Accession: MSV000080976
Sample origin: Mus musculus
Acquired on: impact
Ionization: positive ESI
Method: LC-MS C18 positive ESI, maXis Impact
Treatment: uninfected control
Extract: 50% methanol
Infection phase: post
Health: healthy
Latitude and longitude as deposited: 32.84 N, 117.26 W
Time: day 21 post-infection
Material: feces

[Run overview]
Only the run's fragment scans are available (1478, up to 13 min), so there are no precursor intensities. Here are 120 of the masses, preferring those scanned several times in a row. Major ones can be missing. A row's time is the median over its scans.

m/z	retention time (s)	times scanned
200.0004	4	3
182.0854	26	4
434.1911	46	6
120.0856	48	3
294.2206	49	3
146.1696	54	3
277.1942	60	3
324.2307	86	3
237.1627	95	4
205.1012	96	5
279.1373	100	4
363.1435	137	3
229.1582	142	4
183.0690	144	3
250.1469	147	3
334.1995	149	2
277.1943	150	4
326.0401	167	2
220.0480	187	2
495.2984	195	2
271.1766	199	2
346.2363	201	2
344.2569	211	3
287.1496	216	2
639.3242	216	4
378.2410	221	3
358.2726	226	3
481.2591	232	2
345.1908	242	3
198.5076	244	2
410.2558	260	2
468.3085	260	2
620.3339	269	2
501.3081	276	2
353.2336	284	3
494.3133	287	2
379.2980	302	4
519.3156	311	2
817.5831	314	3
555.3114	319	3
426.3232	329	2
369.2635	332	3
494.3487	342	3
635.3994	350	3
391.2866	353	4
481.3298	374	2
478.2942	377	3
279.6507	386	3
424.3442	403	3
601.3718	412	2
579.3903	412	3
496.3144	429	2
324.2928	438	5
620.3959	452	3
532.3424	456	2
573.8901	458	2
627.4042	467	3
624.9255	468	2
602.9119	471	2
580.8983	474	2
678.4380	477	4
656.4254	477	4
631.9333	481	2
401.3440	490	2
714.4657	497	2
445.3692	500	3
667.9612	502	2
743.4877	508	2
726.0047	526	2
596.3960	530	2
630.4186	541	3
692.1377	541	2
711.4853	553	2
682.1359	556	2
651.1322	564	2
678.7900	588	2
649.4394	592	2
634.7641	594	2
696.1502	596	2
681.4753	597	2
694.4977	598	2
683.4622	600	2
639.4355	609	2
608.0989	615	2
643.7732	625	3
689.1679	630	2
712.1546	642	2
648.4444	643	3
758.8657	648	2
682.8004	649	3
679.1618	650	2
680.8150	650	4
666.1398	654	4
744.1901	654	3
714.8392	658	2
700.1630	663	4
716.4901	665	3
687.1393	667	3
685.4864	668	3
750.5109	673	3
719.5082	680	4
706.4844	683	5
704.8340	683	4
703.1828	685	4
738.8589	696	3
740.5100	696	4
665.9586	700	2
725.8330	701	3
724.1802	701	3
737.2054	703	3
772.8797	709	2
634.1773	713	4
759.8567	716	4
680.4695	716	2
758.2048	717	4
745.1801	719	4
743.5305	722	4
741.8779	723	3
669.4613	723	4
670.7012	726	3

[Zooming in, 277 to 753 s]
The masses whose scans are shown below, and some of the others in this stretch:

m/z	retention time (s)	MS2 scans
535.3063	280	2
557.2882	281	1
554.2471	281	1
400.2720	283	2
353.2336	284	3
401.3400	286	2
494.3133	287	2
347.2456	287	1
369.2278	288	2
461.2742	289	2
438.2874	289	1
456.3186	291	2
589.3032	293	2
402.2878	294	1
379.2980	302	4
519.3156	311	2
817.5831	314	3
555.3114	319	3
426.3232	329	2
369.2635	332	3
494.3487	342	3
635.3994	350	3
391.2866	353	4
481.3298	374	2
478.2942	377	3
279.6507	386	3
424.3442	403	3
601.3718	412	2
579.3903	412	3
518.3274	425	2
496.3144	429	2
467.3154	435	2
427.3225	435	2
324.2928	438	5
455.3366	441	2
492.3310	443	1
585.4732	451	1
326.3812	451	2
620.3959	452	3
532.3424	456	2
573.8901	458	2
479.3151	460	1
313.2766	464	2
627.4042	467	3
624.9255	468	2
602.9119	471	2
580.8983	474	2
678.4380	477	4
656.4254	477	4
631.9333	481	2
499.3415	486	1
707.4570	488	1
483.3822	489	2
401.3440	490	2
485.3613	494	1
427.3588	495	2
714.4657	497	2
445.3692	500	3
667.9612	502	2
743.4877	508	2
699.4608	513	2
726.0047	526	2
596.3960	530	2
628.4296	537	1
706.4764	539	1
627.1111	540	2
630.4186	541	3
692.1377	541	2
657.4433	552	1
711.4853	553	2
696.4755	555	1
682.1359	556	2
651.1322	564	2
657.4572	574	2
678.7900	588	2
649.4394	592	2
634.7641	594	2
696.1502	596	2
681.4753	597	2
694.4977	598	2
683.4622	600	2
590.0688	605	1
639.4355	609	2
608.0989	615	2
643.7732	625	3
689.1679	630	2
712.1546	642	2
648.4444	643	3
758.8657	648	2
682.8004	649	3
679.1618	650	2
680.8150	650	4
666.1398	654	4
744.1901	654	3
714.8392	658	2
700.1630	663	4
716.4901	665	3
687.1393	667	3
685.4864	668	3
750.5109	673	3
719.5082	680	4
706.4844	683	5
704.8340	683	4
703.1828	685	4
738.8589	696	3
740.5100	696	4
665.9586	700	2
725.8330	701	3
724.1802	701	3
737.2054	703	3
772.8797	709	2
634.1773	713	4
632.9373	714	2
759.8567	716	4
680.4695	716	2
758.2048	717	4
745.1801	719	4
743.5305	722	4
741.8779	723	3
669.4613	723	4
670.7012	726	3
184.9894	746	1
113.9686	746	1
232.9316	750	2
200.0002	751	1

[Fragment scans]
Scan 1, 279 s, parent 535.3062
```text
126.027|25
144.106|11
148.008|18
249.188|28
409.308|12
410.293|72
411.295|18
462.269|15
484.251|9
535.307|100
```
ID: Tentative composition C25H47N2O8S+. Confidence 0.64.
Peak formulas, by exact mass:
  535.307 C25H47N2O8S+ (precursor)
  484.251 C25H40O7S+•
  410.293 C23H40NO5+
  409.308 C23H41N2O4+
  249.188 C13H29O2S+
Chance of each structure for C25H46N2O8S [M+H]+:
  C[N+](C)(C)CC(CC(=O)[O-])OC(=O)CCCCCCCC=CCCCCCC(=O)NCCS(=O)(=O)O (in silico) 0.22
  something else 0.78

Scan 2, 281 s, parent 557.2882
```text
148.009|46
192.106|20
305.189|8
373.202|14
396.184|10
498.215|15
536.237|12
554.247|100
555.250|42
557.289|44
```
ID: Tentative composition C25H46N2NaO8S+. Another ion of the same compound would help confirm this. Much of the strong signal is not assigned to this ion.

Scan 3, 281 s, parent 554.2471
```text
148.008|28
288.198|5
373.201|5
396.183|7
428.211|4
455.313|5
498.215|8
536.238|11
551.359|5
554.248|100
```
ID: Neutral losses: H2O to 536.238. Ranked ion formulas (unconfirmed): C30H34F2N3O5+ 0.17; C27H35F3N3O6+ 0.11.

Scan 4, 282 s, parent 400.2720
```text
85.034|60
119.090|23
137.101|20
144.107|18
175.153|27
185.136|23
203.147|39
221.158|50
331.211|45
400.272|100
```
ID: The ion is C21H38NO6+. Much of the strong signal is not assigned to this ion.

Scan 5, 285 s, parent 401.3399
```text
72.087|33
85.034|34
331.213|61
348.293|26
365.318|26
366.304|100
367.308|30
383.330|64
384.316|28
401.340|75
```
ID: Ion C22H45N2O4+, likely [M+H]+ of C22H44N2O4; structure open.

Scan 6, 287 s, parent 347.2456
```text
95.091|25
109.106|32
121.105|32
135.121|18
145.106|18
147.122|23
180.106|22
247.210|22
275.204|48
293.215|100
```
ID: Ion C18H35O6+, likely [M+H]+ of C18H34O6; structure open. Much of the strong signal is not assigned to this ion.

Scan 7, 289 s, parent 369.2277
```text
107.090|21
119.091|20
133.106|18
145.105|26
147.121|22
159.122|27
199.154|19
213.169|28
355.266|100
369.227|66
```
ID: Appears at about the same time as scan 6, and together they fit one molecule, C18H34O6, as [M+H]+ there and [M+Na]+ here. That would make the ion C18H34NaO6+.

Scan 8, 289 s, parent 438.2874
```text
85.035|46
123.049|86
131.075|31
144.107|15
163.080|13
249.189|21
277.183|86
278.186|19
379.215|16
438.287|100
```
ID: Tentative composition C24H40NO6+. This scan alone may not settle the call.

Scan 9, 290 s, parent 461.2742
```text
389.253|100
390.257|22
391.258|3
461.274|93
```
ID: Ion C21H42NaO9+, likely [M+Na]+ of C21H42O9; structure open. Confidence 0.78.
Chance of each structure for C21H42O9 [M+Na]+:
  CC(O)COC(C)COC(C)COC(C)COC(C)COC(C)COCCC(=O)O 0.24
  CC(O)COC(C)COC(C)COC(C)COC(C)COC(C)COC(C)C(=O)O (in silico) 0.11
  something else 0.65

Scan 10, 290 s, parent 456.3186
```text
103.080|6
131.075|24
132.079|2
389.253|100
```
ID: Appears at about the same time as scan 9, and together they fit one molecule, C21H42O9, as [M+Na]+ there and [M+NH4]+ here. So this ion is probably C21H46NO9+.

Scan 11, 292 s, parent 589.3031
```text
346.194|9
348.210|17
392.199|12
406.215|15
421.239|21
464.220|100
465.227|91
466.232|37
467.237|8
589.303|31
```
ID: Ion C33H41N4O6+, likely [M+H]+ of C33H40N4O6; structure open. Confidence 0.87.
Peak formulas, by exact mass:
  589.303 C33H41N4O6+ (precursor)
  465.227 C26H31N3O5+•
  464.220 C26H30N3O5+
  406.215 C24H28N3O3+
  392.199 C23H26N3O3+
  348.210 C22H26N3O+
  346.194 C22H24N3O+
Chance of each structure for C33H40N4O6 [M+H]+:
  CC=C1C(=CC2=NC(=Cc3[nH]c(CC4NC(=O)C(CC)=C4C)c(C)c3CCC(=O)O)C(CCC(=O)O)=C2C)NC(=O)C1C (in silico) 0.13
  something else 0.87

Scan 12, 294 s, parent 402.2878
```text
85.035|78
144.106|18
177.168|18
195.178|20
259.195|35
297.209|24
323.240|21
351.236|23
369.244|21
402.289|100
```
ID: Tentative composition C21H40NO6+. This scan alone may not settle the call. Much of the strong signal is not assigned to this ion.

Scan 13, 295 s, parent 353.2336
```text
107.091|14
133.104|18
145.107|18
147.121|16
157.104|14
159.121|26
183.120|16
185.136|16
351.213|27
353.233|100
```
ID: Tentative composition C20H33O5+. Much of the strong signal is not assigned to this ion.

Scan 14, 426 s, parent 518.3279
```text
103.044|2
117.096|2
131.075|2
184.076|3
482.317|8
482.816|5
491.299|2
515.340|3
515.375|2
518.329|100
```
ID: Tentative composition C26H49NO7P+. This scan alone may not settle the call.

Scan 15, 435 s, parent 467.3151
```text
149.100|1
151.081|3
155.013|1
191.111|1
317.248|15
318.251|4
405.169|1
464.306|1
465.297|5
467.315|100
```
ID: Tentative composition C28H44NaO4+. This scan alone may not settle the call. Confidence 0.82.

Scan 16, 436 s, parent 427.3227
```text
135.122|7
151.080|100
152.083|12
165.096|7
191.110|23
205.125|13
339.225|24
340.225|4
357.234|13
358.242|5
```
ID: Ion C28H43O3+, likely [M+H]+ of C28H42O3; structure open. Much of the strong signal is not assigned to this ion.

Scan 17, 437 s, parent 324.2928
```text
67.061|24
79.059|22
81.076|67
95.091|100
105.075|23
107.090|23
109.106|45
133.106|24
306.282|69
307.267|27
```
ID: Tentative composition C20H38NO2+. This scan alone may not settle the call. Much of the strong signal is not assigned to this ion.

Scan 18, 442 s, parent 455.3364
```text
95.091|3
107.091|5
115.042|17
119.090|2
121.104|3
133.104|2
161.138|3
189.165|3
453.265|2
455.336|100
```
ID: Tentative composition C24H48NaO6+. This scan alone may not settle the call.

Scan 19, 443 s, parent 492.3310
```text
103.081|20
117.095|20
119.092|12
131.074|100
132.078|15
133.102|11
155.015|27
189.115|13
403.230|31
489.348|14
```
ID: Small ions: 133.102 C10H13+.

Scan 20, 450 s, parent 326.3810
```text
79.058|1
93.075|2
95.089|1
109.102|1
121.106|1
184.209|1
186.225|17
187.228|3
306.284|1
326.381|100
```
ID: The ion is C22H48N+. This scan alone may not settle the call.

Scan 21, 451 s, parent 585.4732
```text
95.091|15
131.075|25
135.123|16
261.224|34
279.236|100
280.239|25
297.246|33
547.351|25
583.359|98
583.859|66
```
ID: Tentative composition C34H65O7+. This scan alone may not settle the call. Much of the strong signal is not assigned to this ion.

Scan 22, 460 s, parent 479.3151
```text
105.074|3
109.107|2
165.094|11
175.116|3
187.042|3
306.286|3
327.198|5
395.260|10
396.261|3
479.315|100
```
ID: Tentative composition C29H44NaO4+. This scan alone may not settle the call.

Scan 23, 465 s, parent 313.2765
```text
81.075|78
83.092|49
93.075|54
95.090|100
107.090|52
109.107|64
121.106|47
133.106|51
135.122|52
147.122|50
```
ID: Tentative composition C19H37O3+. Much of the strong signal is not assigned to this ion.

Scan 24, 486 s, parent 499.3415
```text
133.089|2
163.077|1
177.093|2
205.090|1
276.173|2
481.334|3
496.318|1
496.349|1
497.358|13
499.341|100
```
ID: Tentative composition C29H48NaO5+. This scan alone may not settle the call.

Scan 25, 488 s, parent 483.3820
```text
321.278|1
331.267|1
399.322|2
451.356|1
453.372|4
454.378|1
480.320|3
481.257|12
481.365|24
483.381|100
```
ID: Tentative composition C30H52NaO3+. This scan alone may not settle the call.

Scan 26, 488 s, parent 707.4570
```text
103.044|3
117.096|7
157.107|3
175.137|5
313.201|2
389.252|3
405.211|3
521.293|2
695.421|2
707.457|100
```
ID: Tentative composition C34H68NaO13+. This scan alone may not settle the call.

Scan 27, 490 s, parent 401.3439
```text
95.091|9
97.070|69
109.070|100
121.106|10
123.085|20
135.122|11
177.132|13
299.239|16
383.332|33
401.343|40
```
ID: Ion C27H45O2+, likely [M+H]+ of C27H44O2; structure open. Much of the strong signal is not assigned to this ion.

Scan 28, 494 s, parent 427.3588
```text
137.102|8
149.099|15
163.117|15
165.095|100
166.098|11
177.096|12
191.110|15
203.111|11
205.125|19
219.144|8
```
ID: Tentative composition C29H47O2+. This scan alone may not settle the call. Much of the strong signal is not assigned to this ion.

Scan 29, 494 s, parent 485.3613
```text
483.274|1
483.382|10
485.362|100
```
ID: The ion is C29H50NaO4+. Another ion of the same compound would help confirm this.

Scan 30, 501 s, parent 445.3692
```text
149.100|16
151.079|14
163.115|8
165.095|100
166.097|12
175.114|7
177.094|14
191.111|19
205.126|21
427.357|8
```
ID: The ion is C29H49O3+. This scan alone may not settle the call. Much of the strong signal is not assigned to this ion.

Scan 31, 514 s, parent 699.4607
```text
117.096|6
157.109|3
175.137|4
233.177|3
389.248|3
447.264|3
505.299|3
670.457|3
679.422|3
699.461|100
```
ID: Not annotated.

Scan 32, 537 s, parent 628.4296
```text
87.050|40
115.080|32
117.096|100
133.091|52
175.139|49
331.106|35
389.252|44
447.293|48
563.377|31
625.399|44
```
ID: Likely siloxane background ion. This scan alone may not settle the call. Confidence 0.93.

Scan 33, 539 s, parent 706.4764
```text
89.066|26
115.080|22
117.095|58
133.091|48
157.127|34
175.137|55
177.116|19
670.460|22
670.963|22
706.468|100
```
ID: Unknown.

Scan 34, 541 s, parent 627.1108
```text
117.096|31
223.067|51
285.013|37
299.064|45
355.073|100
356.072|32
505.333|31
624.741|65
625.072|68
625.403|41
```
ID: Likely siloxane background ion. Confidence 0.95.

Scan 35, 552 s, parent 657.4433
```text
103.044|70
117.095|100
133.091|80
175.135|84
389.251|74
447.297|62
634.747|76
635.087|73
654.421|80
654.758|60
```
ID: No confident match or formula.

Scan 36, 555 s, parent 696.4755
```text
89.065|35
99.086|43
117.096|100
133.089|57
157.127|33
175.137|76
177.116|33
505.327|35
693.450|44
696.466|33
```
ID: No annotation.

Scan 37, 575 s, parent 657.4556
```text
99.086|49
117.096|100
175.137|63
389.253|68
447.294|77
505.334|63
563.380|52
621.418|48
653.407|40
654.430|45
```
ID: Tentative composition C34H66NaO10+. The call may need more than this one scan. Much of the strong signal is not assigned to this ion.

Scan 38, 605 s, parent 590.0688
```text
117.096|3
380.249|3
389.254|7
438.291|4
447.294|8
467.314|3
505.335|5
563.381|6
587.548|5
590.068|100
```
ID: Likely inorganic or metal-containing ion. This scan alone may not settle the call. Confidence 0.78.

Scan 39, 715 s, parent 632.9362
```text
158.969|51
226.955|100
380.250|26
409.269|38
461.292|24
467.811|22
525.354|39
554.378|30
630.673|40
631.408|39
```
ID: Likely inorganic or metal-containing ion. This scan alone may not settle the call. Confidence 0.77.

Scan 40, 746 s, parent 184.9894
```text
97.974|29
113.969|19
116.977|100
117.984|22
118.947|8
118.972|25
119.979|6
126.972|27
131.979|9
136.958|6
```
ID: Likely inorganic or metal-containing ion. Confidence 0.80.

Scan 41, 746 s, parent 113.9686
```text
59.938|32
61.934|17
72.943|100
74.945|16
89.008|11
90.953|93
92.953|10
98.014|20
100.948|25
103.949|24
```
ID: Likely inorganic or metal-containing ion. Confidence 0.80.

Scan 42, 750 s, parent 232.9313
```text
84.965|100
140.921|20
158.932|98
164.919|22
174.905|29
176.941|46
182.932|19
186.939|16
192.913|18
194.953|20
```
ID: Likely inorganic or metal-containing ion. Confidence 0.80.

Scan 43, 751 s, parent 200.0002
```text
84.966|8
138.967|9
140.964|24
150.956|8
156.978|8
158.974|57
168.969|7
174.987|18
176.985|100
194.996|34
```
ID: Likely inorganic or metal-containing ion. Confidence 0.80.

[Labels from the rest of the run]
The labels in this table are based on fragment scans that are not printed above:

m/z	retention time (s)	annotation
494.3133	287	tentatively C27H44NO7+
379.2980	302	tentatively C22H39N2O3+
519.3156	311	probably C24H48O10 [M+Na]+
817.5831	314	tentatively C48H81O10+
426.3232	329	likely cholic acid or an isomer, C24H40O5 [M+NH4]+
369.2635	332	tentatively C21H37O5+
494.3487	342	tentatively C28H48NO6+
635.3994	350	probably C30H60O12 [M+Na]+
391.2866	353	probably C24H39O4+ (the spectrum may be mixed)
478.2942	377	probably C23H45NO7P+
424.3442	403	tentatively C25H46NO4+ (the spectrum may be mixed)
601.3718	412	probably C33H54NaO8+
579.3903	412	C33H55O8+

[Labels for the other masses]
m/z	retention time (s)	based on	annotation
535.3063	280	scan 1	tentatively C25H47N2O8S+
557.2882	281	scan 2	tentatively C25H46N2NaO8S+ (the spectrum may be mixed)
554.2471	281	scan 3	unknown
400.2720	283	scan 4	probably C21H38NO6+ (the spectrum may be mixed)
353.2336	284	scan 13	tentatively C20H33O5+ (the spectrum may be mixed)
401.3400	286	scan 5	probably C22H44N2O4 [M+H]+
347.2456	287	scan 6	probably C18H34O6 [M+H]+ (the spectrum may be mixed)
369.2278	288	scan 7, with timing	probably [M+Na]+ of the molecule that gives 347.2456 (C18H34O6)
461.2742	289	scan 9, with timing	probably [M+Na]+ of the molecule that gives 456.3186 (C21H42O9)
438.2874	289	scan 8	tentatively C24H40NO6+
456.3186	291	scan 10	probably C21H42O9 [M+NH4]+
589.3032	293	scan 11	probably C33H40N4O6 [M+H]+
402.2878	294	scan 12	tentatively C21H40NO6+ (the spectrum may be mixed)
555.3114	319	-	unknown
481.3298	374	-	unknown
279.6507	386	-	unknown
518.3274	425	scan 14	tentatively C26H49NO7P+, in a PEG-type series, so probably a contaminant
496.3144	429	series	probably a PEG-type polymer or detergent, in a series with steps of C2H4O
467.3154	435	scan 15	tentatively C28H44NaO4+
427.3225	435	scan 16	probably C28H42O3 [M+H]+ (the spectrum may be mixed)
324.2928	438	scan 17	tentatively C20H38NO2+ (the spectrum may be mixed)
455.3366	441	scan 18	tentatively C24H48NaO6+
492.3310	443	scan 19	unknown
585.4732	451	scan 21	tentatively C34H65O7+ (the spectrum may be mixed)
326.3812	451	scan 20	probably C22H48N+
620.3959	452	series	probably a PEG-type polymer or detergent, in a series with steps of C2H4O
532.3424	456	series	probably a PEG-type polymer or detergent, in a series with steps of C2H4O
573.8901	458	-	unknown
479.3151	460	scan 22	tentatively C29H44NaO4+
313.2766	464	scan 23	tentatively C19H37O3+ (the spectrum may be mixed)
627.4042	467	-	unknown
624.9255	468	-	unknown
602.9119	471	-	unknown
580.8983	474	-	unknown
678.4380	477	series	probably a PEG-type polymer or detergent, in a series with steps of C2H4O
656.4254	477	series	probably a PEG-type polymer or detergent, in a series with steps of C2H4O
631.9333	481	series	probably a PEG-type polymer or detergent, in a series with steps of C2H4O
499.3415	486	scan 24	tentatively C29H48NaO5+
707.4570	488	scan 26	tentatively C34H68NaO13+
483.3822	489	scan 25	tentatively C30H52NaO3+
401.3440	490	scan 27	probably C27H44O2 [M+H]+ (the spectrum may be mixed)
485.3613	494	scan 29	probably C29H50NaO4+
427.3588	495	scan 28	tentatively C29H47O2+ (the spectrum may be mixed)
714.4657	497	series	probably a PEG-type polymer or detergent, in a series with steps of C2H4O
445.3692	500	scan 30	probably C29H49O3+ (the spectrum may be mixed)
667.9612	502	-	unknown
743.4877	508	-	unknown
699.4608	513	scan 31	unknown
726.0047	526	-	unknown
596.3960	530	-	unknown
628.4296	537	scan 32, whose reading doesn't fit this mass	probably a PEG-type polymer or detergent, in a series with steps of C2H4O
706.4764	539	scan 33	unknown
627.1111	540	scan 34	probably a siloxane background ion
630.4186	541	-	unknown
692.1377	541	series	probably a PEG-type polymer or detergent, in a series with steps of C2H4O
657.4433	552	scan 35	unknown
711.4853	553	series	probably a PEG-type polymer or detergent, in a series with steps of C2H4O
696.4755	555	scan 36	unknown
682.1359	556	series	probably a PEG-type polymer or detergent, in a series with steps of C2H4O
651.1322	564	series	probably a PEG-type polymer or detergent, in a series with steps of C2H4O
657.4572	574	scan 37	tentatively C34H66NaO10+ (the spectrum may be mixed), in a PEG-type series, so probably a contaminant
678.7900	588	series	probably a PEG-type polymer or detergent, in a series with steps of C2H4O
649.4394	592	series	probably a PEG-type polymer or detergent, in a series with steps of C2H4O
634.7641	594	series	probably a PEG-type polymer or detergent, in a series with steps of C2H4O
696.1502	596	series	probably a PEG-type polymer or detergent, in a series with steps of C2H4O
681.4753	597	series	probably a PEG-type polymer or detergent, in a series with steps of C2H4O
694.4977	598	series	probably a PEG-type polymer or detergent, in a series with steps of C2H4O
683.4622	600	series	probably a PEG-type polymer or detergent, in a series with steps of C2H4O
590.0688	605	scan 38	probably an inorganic or metal-containing ion
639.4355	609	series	probably a PEG-type polymer or detergent, in a series with steps of C2H4O
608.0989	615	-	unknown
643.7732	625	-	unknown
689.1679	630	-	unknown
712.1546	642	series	probably a PEG-type polymer or detergent, in a series with steps of C2H4O
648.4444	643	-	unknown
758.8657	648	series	probably a PEG-type polymer or detergent, in a series with steps of C2H4O
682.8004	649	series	probably a PEG-type polymer or detergent, in a series with steps of C2H4O
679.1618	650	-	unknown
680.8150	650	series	probably a PEG-type polymer or detergent, in a series with steps of C2H4O
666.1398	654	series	probably a PEG-type polymer or detergent, in a series with steps of C2H4O
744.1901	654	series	probably a PEG-type polymer or detergent, in a series with steps of C2H4O
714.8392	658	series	probably a PEG-type polymer or detergent, in a series with steps of C2H4O
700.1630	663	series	probably a PEG-type polymer or detergent, in a series with steps of C2H4O
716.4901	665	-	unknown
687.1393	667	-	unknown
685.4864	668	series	probably a PEG-type polymer or detergent, in a series with steps of C2H4O
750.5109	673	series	probably a PEG-type polymer or detergent, in a series with steps of C2H4O
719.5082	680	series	probably a PEG-type polymer or detergent, in a series with steps of C2H4O
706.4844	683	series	probably a PEG-type polymer or detergent, in a series with steps of C2H4O
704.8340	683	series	probably a PEG-type polymer or detergent, in a series with steps of C2H4O
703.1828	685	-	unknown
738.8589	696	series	probably a PEG-type polymer or detergent, in a series with steps of C2H4O
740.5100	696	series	probably a PEG-type polymer or detergent, in a series with steps of C2H4O
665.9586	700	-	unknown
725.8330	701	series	probably a PEG-type polymer or detergent, in a series with steps of C2H4O
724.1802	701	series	probably a PEG-type polymer or detergent, in a series with steps of C2H4O
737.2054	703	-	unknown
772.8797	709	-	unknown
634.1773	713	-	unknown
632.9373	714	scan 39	probably an inorganic or metal-containing ion
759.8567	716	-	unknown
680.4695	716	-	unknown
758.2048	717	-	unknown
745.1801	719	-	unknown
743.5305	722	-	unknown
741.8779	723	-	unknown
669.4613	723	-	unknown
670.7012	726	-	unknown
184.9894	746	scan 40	probably an inorganic or metal-containing ion
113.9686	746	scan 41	probably an inorganic or metal-containing ion
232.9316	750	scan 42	probably an inorganic or metal-containing ion
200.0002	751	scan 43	probably an inorganic or metal-containing ion

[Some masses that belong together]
- At 287 s, 2 masses probably come from one molecule, C18H34O6: 347.2456 [M+H]+ and 369.2278 [M+Na]+.
- At 291 s, 2 masses probably come from one molecule, C21H42O9: 456.3186 [M+NH4]+ and 461.2742 [M+Na]+.